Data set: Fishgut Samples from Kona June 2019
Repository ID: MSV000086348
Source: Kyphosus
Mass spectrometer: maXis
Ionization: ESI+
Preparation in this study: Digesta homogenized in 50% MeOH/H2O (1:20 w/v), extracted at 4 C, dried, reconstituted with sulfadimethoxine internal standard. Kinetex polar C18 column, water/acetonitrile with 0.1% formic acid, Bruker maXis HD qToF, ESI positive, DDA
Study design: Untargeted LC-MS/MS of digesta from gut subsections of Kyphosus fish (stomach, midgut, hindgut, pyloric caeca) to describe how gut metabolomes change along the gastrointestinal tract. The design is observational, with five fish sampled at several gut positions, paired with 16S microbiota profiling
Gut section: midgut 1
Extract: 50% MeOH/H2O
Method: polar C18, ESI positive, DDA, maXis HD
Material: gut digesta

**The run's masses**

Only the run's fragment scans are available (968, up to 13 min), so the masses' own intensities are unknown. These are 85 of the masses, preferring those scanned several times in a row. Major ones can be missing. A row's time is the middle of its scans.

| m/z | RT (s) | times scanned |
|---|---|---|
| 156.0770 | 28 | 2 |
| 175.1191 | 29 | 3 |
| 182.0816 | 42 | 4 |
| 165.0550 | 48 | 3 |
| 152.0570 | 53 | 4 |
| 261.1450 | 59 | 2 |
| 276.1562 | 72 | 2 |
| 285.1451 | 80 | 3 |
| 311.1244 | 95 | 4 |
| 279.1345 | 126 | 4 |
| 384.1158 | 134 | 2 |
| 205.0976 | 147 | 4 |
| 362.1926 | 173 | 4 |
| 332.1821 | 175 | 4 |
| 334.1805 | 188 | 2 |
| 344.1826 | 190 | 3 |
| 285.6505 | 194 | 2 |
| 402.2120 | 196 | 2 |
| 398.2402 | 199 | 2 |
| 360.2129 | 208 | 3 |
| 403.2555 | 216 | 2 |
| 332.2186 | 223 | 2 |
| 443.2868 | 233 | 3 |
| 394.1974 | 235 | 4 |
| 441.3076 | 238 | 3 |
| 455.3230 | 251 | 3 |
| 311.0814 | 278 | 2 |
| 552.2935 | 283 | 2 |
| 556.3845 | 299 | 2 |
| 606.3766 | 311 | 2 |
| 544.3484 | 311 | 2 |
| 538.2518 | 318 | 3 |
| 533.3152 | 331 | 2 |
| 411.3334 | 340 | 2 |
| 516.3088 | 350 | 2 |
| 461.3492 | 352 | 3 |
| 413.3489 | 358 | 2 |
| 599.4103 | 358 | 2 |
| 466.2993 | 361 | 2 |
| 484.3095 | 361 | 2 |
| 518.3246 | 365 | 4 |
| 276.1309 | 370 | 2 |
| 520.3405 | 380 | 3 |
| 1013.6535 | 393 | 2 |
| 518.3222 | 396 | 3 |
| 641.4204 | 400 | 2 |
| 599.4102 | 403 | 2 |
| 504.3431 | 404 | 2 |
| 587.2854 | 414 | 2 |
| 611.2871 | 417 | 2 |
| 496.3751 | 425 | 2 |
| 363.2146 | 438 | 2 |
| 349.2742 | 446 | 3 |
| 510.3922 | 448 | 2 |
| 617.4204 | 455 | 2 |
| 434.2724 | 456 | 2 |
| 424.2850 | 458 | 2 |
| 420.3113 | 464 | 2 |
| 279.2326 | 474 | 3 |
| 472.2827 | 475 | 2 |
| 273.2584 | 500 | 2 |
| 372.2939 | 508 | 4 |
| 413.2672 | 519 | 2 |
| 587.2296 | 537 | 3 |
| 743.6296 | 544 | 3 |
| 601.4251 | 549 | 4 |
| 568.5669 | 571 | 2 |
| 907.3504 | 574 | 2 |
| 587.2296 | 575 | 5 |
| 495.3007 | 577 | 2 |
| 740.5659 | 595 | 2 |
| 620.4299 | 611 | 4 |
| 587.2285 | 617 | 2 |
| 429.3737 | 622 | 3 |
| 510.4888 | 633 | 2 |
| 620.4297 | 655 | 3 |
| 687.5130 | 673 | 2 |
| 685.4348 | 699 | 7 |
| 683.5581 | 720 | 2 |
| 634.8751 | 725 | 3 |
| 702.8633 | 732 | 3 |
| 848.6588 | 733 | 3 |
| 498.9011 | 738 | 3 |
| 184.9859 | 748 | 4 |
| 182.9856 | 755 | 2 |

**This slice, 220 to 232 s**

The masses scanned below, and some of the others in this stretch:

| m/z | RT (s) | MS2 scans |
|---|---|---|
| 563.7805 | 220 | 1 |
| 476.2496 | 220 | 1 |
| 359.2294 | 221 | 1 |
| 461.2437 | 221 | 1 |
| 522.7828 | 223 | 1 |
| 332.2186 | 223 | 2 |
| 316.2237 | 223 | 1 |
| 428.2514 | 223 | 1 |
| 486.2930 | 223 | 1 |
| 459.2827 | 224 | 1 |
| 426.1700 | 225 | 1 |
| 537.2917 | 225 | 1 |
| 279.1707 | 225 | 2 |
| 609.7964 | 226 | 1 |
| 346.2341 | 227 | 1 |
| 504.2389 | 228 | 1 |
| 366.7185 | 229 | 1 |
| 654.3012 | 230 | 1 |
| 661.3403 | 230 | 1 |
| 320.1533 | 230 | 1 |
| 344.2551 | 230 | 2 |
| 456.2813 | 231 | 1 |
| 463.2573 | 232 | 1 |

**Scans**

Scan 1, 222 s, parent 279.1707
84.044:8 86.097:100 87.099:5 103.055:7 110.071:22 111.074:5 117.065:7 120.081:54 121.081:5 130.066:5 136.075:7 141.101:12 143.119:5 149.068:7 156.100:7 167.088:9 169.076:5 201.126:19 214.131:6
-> C15H23N2O3+; most likely C15H22N2O3 as [M+H]+. No structure assigned. Class: Carboxylic acids and derivatives.
Peak formulas, by exact mass: 130.066 = C9H8N+ loss of C6H15NO3 | 120.081 = C8H10N+ loss of C7H13NO3 | 103.055 = C8H7+ loss of C7H16N2O3 | 86.097 = C5H12N+ loss of C10H11NO3 | 84.044 = C4H6NO+ loss of C11H17NO2

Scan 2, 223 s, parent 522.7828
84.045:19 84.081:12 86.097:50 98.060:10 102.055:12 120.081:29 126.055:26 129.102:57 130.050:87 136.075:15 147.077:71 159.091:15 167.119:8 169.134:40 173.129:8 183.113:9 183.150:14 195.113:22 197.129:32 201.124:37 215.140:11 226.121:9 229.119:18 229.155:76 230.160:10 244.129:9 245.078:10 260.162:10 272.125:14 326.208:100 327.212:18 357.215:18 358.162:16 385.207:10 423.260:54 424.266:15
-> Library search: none. No confident formula. Low-mass fragments fit 173.129 C8H17N2O2+, 147.077 C5H11N2O3+, 130.050 C5H8NO3+, 129.102 C6H13N2O+, 126.055 C6H8NO2+, 120.081 C8H10N+, 102.055 C4H8NO2+, 98.060 C5H8NO+, 86.097 C5H12N+, 84.081 C5H10N+, 84.045 C4H6NO+. Often a marker: 120.081 (phenylalanine immonium), 86.097 (leucine or isoleucine immonium), 84.045 (glutamate or glutamine fragment); isomers are possible.

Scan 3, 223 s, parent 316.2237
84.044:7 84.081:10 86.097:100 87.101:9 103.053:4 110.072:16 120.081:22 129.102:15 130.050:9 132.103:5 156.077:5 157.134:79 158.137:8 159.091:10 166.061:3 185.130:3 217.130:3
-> Ion formula probably C15H30N3O4+.
Peak formulas, by exact mass: 159.091 = C10H11N2+ | 157.134 = C8H17N2O+ loss of C7H13NO3 | 156.077 = C6H10N3O2+ loss of C9H20O2 | 132.103 = C6H14NO2+ loss of C9H16N2O2 | 130.050 = C5H8NO3+ loss of C10H22N2O | 129.102 = C6H13N2O+ loss of C9H17NO3 | 120.081 = C8H10N+ | 110.072 = C5H8N3+ | 86.097 = C5H12N+ | 84.081 = C5H10N+ | 84.044 = C4H6NO+

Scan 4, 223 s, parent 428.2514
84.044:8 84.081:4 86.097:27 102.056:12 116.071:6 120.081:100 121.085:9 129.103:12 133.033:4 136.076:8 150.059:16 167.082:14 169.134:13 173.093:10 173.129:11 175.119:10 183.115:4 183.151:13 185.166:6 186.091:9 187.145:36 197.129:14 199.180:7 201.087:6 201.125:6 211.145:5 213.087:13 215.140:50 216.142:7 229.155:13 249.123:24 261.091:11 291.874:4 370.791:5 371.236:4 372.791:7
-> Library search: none. No confident formula. Low-mass fragments fit 173.129 C8H17N2O2+, 169.134 C9H17N2O+, 167.082 C8H11N2O2+, 136.076 C8H10NO+, 129.103 C6H13N2O+, 120.081 C8H10N+, 116.071 C5H10NO2+, 102.056 C4H8NO2+, 86.097 C5H12N+, 84.044 C4H6NO+. Often a marker: 120.081 (phenylalanine immonium), 86.097 (leucine or isoleucine immonium); isomers are possible.

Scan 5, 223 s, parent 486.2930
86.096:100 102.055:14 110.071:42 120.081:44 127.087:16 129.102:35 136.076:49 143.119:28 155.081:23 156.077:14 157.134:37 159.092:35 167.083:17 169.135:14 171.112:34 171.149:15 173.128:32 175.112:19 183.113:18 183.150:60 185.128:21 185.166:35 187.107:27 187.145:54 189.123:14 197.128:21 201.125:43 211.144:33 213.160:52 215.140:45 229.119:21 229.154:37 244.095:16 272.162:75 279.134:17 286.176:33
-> Ion formula probably C22H40N5O7+. This scan alone may not settle the call.
Peak formulas, by exact mass: 286.176 = C13H24N3O4+ | 279.134 = C14H19N2O4+ | 229.119 = C10H17N2O4+ | 215.140 = C10H19N2O3+ | 213.160 = C11H21N2O2+ | 211.144 = C11H19N2O2+ | 201.125 = C9H17N2O3+ | 197.128 = C10H17N2O2+ | 189.123 = C8H17N2O3+ | 187.145 = C9H19N2O2+ | 185.166 = C10H21N2O+ | 183.150 = C10H19N2O+ | 183.113 = C9H15N2O2+ | 175.112 = C12H15O+ | 173.128 = C8H17N2O2+ | 171.149 = C9H19N2O+ | 171.112 = C8H15N2O2+ | 159.092 = C10H11N2+ | 157.134 = C8H17N2O+ | 156.077 = C6H10N3O2+ | 155.081 = C7H11N2O2+ | 143.119 = C7H15N2O+ | 136.076 = C8H10NO+ | 129.102 = C6H13N2O+ | 127.087 = C6H11N2O+ | 120.081 = C8H10N+ | 110.071 = C5H8N3+ | 102.055 = C4H8NO2+ | 86.096 = C5H12N+

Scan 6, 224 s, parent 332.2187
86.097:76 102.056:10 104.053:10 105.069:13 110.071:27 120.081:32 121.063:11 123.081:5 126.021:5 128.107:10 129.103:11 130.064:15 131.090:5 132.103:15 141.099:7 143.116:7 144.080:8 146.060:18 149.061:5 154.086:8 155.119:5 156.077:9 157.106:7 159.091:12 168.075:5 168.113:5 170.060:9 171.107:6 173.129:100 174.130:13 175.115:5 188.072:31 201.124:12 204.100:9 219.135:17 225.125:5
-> C15H30N3O5+; most likely C15H29N3O5 as [M+H]+. No structure assigned.
Peak formulas, by exact mass: 219.135 = C9H19N2O4+ loss of C6H11NO | 201.124 = C9H17N2O3+ loss of C6H13NO2 | 173.129 = C8H17N2O2+ loss of C7H13NO3 | 170.060 = C11H8NO+ | 168.113 = C8H14N3O+ loss of C7H16O4 | 156.077 = C6H10N3O2+ loss of C9H20O3 | 155.119 = C8H15N2O+ loss of C7H15NO4 | 154.086 = C8H12NO2+ loss of C7H18N2O3 | 146.060 = C9H8NO+ | 144.080 = C10H10N+ | 132.103 = C6H14NO2+ | 129.103 = C6H13N2O+ | 128.107 = C7H14NO+ | 123.081 = C8H11O+ | 121.063 = C6H7N3+• | 120.081 = C8H10N+ | 110.071 = C5H8N3+ | 102.056 = C4H8NO2+ | 86.097 = C5H12N+
Chance of each structure for C15H29N3O5 [M+H]+: Ser-Leu-Leu, CC(C)CC(NC(=O)C(CC(C)C)NC(=O)C(N)CO)C(=O)O: 0.08 | Ser-Leu-Ile, CCC(C)C(NC(=O)C(CC(C)C)NC(=O)C(N)CO)C(=O)O: 0.05 | Ser-Ile-Ile, CCC(C)C(NC(=O)C(NC(=O)C(N)CO)C(C)CC)C(=O)O: 0.05 | Ser-Ile-Leu, CCC(C)C(NC(=O)C(N)CO)C(=O)NC(CC(C)C)C(=O)O: 0.04 | none of these: 0.78

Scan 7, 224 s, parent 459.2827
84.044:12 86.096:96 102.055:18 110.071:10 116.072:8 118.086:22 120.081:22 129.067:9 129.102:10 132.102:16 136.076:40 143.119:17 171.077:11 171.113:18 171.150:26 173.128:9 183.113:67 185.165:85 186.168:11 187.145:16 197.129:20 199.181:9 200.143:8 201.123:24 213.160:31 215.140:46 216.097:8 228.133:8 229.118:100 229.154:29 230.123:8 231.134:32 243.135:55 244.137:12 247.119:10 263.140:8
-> C21H39N4O7+; most likely C21H38N4O7 as [M+H]+. No structure assigned.
Peak formulas, by exact mass: 243.135 = C11H19N2O4+ | 231.134 = C10H19N2O4+ | 229.154 = C11H21N2O3+ | 229.118 = C10H17N2O4+ | 215.140 = C10H19N2O3+ | 213.160 = C11H21N2O2+ | 199.181 = C11H23N2O+ | 197.129 = C10H17N2O2+ | 187.145 = C9H19N2O2+ | 185.165 = C10H21N2O+ | 183.113 = C9H15N2O2+ | 173.128 = C8H17N2O2+ | 171.150 = C9H19N2O+ | 171.113 = C8H15N2O2+ | 171.077 = C7H11N2O3+ | 143.119 = C7H15N2O+ | 136.076 = C8H10NO+ | 132.102 = C6H14NO2+ | 129.102 = C6H13N2O+ | 129.067 = C5H9N2O2+ | 120.081 = C8H10N+ | 118.086 = C5H12NO2+ | 116.072 = C5H10NO2+ | 110.071 = C5H8N3+ | 102.055 = C4H8NO2+ | 86.096 = C5H12N+ | 84.044 = C4H6NO+

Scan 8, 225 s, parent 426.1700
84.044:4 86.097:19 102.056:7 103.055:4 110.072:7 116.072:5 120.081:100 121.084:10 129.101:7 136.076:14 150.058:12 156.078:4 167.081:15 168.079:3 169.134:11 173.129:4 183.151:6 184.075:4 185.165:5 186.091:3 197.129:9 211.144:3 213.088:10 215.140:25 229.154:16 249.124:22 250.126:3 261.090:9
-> [M+H]+ of C19H27N3O6S; probably Phe-Glu-Met, CSCCC(NC(=O)C(CCC(=O)O)NC(=O)C(N)Cc1ccccc1)C(=O)O or a near isomer.
Peak formulas, by exact mass: 249.124 = C13H17N2O3+ loss of C6H11NO3S | 215.140 = C10H19N2O3+ | 213.088 = C9H13N2O4+ | 197.129 = C10H17N2O2+ | 185.165 = C10H21N2O+ | 184.075 = C4H14N3O3S+ | 173.129 = C8H17N2O2+ | 169.134 = C9H17N2O+ | 167.081 = C8H11N2O2+ | 150.058 = C5H12NO2S+ | 136.076 = C8H10NO+ | 129.101 = C6H13N2O+ | 120.081 = C8H10N+ | 116.072 = C5H10NO2+ | 110.072 = C5H8N3+ | 102.056 = C4H8NO2+ | 86.097 = C5H12N+ | 84.044 = C4H6NO+

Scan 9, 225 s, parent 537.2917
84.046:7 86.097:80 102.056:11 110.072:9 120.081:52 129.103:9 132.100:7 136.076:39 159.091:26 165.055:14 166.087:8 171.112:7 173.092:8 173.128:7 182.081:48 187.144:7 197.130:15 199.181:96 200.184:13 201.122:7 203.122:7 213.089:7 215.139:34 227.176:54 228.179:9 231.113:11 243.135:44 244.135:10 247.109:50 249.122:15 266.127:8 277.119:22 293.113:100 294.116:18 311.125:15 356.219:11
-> C26H41N4O8+; most likely C26H40N4O8 as [M+H]+. No structure assigned.
Peak formulas, by exact mass: 356.219 = C17H30N3O5+ loss of C9H11NO3 | 311.125 = C14H19N2O6+ | 293.113 = C14H17N2O5+ | 277.119 = C14H17N2O4+ | 243.135 = C11H19N2O4+ | 231.113 = C13H15N2O2+ | 227.176 = C12H23N2O2+ | 215.139 = C10H19N2O3+ | 199.181 = C11H23N2O+ | 187.144 = C9H19N2O2+ | 182.081 = C9H12NO3+ | 173.128 = C8H17N2O2+ | 173.092 = C7H13N2O3+ | 166.087 = C9H12NO2+ | 165.055 = C9H9O3+ | 159.091 = C10H11N2+ | 136.076 = C8H10NO+ | 129.103 = C6H13N2O+ | 120.081 = C8H10N+ | 110.072 = C5H8N3+ | 102.056 = C4H8NO2+ | 86.097 = C5H12N+

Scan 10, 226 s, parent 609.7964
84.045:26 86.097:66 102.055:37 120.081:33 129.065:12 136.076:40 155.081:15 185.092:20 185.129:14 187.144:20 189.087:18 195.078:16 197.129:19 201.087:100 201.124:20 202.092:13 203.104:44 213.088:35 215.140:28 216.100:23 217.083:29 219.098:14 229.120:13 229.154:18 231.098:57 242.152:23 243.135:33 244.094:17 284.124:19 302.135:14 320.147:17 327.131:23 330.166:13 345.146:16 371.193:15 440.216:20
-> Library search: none. No confident formula. Low-mass fragments fit 136.076 C8H10NO+, 120.081 C8H10N+, 102.055 C4H8NO2+, 86.097 C5H12N+, 84.045 C4H6NO+. Often a marker: 136.076 (tyrosine immonium), 120.081 (phenylalanine immonium), 86.097 (leucine or isoleucine immonium); isomers are possible.

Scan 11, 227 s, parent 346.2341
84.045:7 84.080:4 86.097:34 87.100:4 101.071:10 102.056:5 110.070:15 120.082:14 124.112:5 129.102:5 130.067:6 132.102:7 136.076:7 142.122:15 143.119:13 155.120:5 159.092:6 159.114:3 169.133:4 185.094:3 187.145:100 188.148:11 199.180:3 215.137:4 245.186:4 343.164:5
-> C16H32N3O5+; most likely C16H31N3O5 as [M+H]+. No structure assigned. Class: Polypeptides.
Peak formulas, by exact mass: 187.145 = C9H19N2O2+ loss of C7H13NO3 | 169.133 = C9H17N2O+ loss of C7H15NO4 | 159.092 = C10H11N2+ | 136.076 = C8H10NO+ | 132.102 = C6H14NO2+ | 129.102 = C6H13N2O+ | 124.112 = C8H14N+ | 120.082 = C8H10N+ | 102.056 = C4H8NO2+ | 101.071 = C4H9N2O+ | 86.097 = C5H12N+ | 84.080 = C5H10N+ | 84.045 = C4H6NO+
Chance of each structure for C16H31N3O5 [M+H]+: Thr-Ile-Leu, CCC(C)C(NC(=O)C(N)C(C)O)C(=O)NC(CC(C)C)C(=O)O: 0.10 | Thr-Ile-Ile, CCC(C)C(NC(=O)C(NC(=O)C(N)C(C)O)C(C)CC)C(=O)O: 0.08 | Thr-Leu-Ile, CCC(C)C(NC(=O)C(CC(C)C)NC(=O)C(N)C(C)O)C(=O)O: 0.05 | Thr-Leu-Leu, CC(C)CC(NC(=O)C(CC(C)C)NC(=O)C(N)C(C)O)C(=O)O: 0.04 | none of these: 0.73

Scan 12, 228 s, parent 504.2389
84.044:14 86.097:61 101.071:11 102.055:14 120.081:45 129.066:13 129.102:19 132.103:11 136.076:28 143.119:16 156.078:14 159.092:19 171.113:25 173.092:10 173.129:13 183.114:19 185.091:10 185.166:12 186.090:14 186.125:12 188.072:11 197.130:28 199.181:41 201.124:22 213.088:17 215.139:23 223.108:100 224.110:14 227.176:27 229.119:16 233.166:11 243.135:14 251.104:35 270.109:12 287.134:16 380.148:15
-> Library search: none. No confident formula. Low-mass fragments fit 173.129 C8H17N2O2+, 173.092 C7H13N2O3+, 171.113 C8H15N2O2+, 159.092 C10H11N2+, 136.076 C8H10NO+, 132.103 C6H14NO2+, 129.102 C6H13N2O+, 129.066 C5H9N2O2+, 120.081 C8H10N+, 102.055 C4H8NO2+, 101.071 C4H9N2O+, 86.097 C5H12N+, 84.044 C4H6NO+. Often a marker: 159.092 (tryptophan immonium), 136.076 (tyrosine immonium), 120.081 (phenylalanine immonium); isomers are possible.

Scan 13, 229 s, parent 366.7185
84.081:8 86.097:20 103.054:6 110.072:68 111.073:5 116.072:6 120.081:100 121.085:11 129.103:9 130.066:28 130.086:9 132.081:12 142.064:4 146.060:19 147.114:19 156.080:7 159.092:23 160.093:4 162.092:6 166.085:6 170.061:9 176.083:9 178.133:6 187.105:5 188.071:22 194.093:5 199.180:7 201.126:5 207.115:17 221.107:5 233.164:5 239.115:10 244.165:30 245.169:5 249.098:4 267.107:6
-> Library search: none. No confident formula. Low-mass fragments fit 159.092 C10H11N2+, 132.081 C9H10N+, 130.066 C9H8N+, 120.081 C8H10N+, 110.072 C5H8N3+, 103.054 C8H7+, 86.097 C5H12N+, 84.081 C5H10N+. Often a marker: 159.092 (tryptophan immonium), 130.066 (indole methylene), 120.081 (phenylalanine immonium); isomers are possible.

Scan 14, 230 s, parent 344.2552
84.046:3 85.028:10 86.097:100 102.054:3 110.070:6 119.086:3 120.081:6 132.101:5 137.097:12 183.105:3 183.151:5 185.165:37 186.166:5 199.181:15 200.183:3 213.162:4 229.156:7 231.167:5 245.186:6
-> [M+H]+ of C17H33N3O4; a weak lead is Leu-Val-Ile, CCC(C)C(NC(=O)C(NC(=O)C(N)CC(C)C)C(C)C)C(=O)O or something close to it.
Peak formulas, by exact mass: 245.186 = C12H25N2O3+ loss of C5H9NO | 229.156 = C11H21N2O3+ loss of C6H13NO | 199.181 = C11H23N2O+ loss of C6H11NO3 | 185.165 = C10H21N2O+ loss of C7H13NO3 | 137.097 = C9H13O+ | 120.081 = C8H10N+ | 110.070 = C5H8N3+ | 86.097 = C5H12N+ | 85.028 = C4H5O2+

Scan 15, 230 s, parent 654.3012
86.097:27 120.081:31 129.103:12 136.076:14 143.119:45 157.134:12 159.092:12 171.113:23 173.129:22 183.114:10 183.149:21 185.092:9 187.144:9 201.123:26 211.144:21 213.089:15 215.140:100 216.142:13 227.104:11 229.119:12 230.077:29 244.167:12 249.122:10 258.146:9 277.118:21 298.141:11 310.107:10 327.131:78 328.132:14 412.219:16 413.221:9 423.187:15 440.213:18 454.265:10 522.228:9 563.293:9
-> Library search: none. No confident formula. Low-mass fragments fit 173.129 C8H17N2O2+, 171.113 C8H15N2O2+, 159.092 C10H11N2+, 157.134 C8H17N2O+, 143.119 C7H15N2O+, 136.076 C8H10NO+, 120.081 C8H10N+. Often a marker: 120.081 (phenylalanine immonium); isomers are possible.

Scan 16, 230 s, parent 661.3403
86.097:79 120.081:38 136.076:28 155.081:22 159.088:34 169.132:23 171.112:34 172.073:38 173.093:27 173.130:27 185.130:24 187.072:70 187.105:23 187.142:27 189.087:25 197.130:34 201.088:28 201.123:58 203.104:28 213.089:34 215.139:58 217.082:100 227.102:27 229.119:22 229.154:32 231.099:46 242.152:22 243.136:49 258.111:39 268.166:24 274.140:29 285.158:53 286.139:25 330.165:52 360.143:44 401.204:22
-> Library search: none. No confident formula. Low-mass fragments fit 136.076 C8H10NO+, 120.081 C8H10N+, 86.097 C5H12N+. Often a marker: 136.076 (tyrosine immonium), 120.081 (phenylalanine immonium), 86.097 (leucine or isoleucine immonium); isomers are possible.

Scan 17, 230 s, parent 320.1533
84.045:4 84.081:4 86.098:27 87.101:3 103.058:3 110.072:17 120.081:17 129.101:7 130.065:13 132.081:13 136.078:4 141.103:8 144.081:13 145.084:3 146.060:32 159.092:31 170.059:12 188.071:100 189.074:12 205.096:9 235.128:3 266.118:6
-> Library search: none. No confident formula. Low-mass fragments fit 159.092 C10H11N2+, 144.081 C10H10N+, 141.103 C7H13N2O+, 132.081 C9H10N+, 130.065 C9H8N+, 120.081 C8H10N+, 110.072 C5H8N3+. Often a marker: 159.092 (tryptophan immonium), 120.081 (phenylalanine immonium), 110.072 (histidine immonium); isomers are possible.

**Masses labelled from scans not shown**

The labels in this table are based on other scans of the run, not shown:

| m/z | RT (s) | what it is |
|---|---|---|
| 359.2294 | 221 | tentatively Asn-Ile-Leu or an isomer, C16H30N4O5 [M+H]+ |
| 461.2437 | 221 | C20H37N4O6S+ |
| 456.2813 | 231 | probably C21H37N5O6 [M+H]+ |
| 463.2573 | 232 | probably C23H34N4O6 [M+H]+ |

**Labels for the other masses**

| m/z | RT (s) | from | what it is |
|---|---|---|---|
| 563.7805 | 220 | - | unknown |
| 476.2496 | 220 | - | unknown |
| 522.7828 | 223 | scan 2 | unknown |
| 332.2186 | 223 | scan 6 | probably C15H29N3O5 [M+H]+ |
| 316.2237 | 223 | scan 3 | tentatively C15H30N3O4+ |
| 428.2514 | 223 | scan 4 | unknown |
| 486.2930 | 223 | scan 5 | tentatively C22H40N5O7+ |
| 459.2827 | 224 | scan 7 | probably C21H38N4O7 [M+H]+ |
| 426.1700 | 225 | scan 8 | likely Phe-Glu-Met or an isomer, C19H27N3O6S [M+H]+ |
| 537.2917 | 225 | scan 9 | probably C26H40N4O8 [M+H]+ |
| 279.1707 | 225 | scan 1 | probably C15H22N2O3 [M+H]+ |
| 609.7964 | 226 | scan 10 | unknown |
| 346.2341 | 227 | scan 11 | probably C16H31N3O5 [M+H]+ |
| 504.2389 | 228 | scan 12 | unknown |
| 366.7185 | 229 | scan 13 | unknown |
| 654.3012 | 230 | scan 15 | unknown |
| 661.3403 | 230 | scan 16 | unknown |
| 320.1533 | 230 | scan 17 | unknown |
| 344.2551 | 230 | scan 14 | tentatively Leu-Val-Ile or an isomer, C17H33N3O4 [M+H]+ |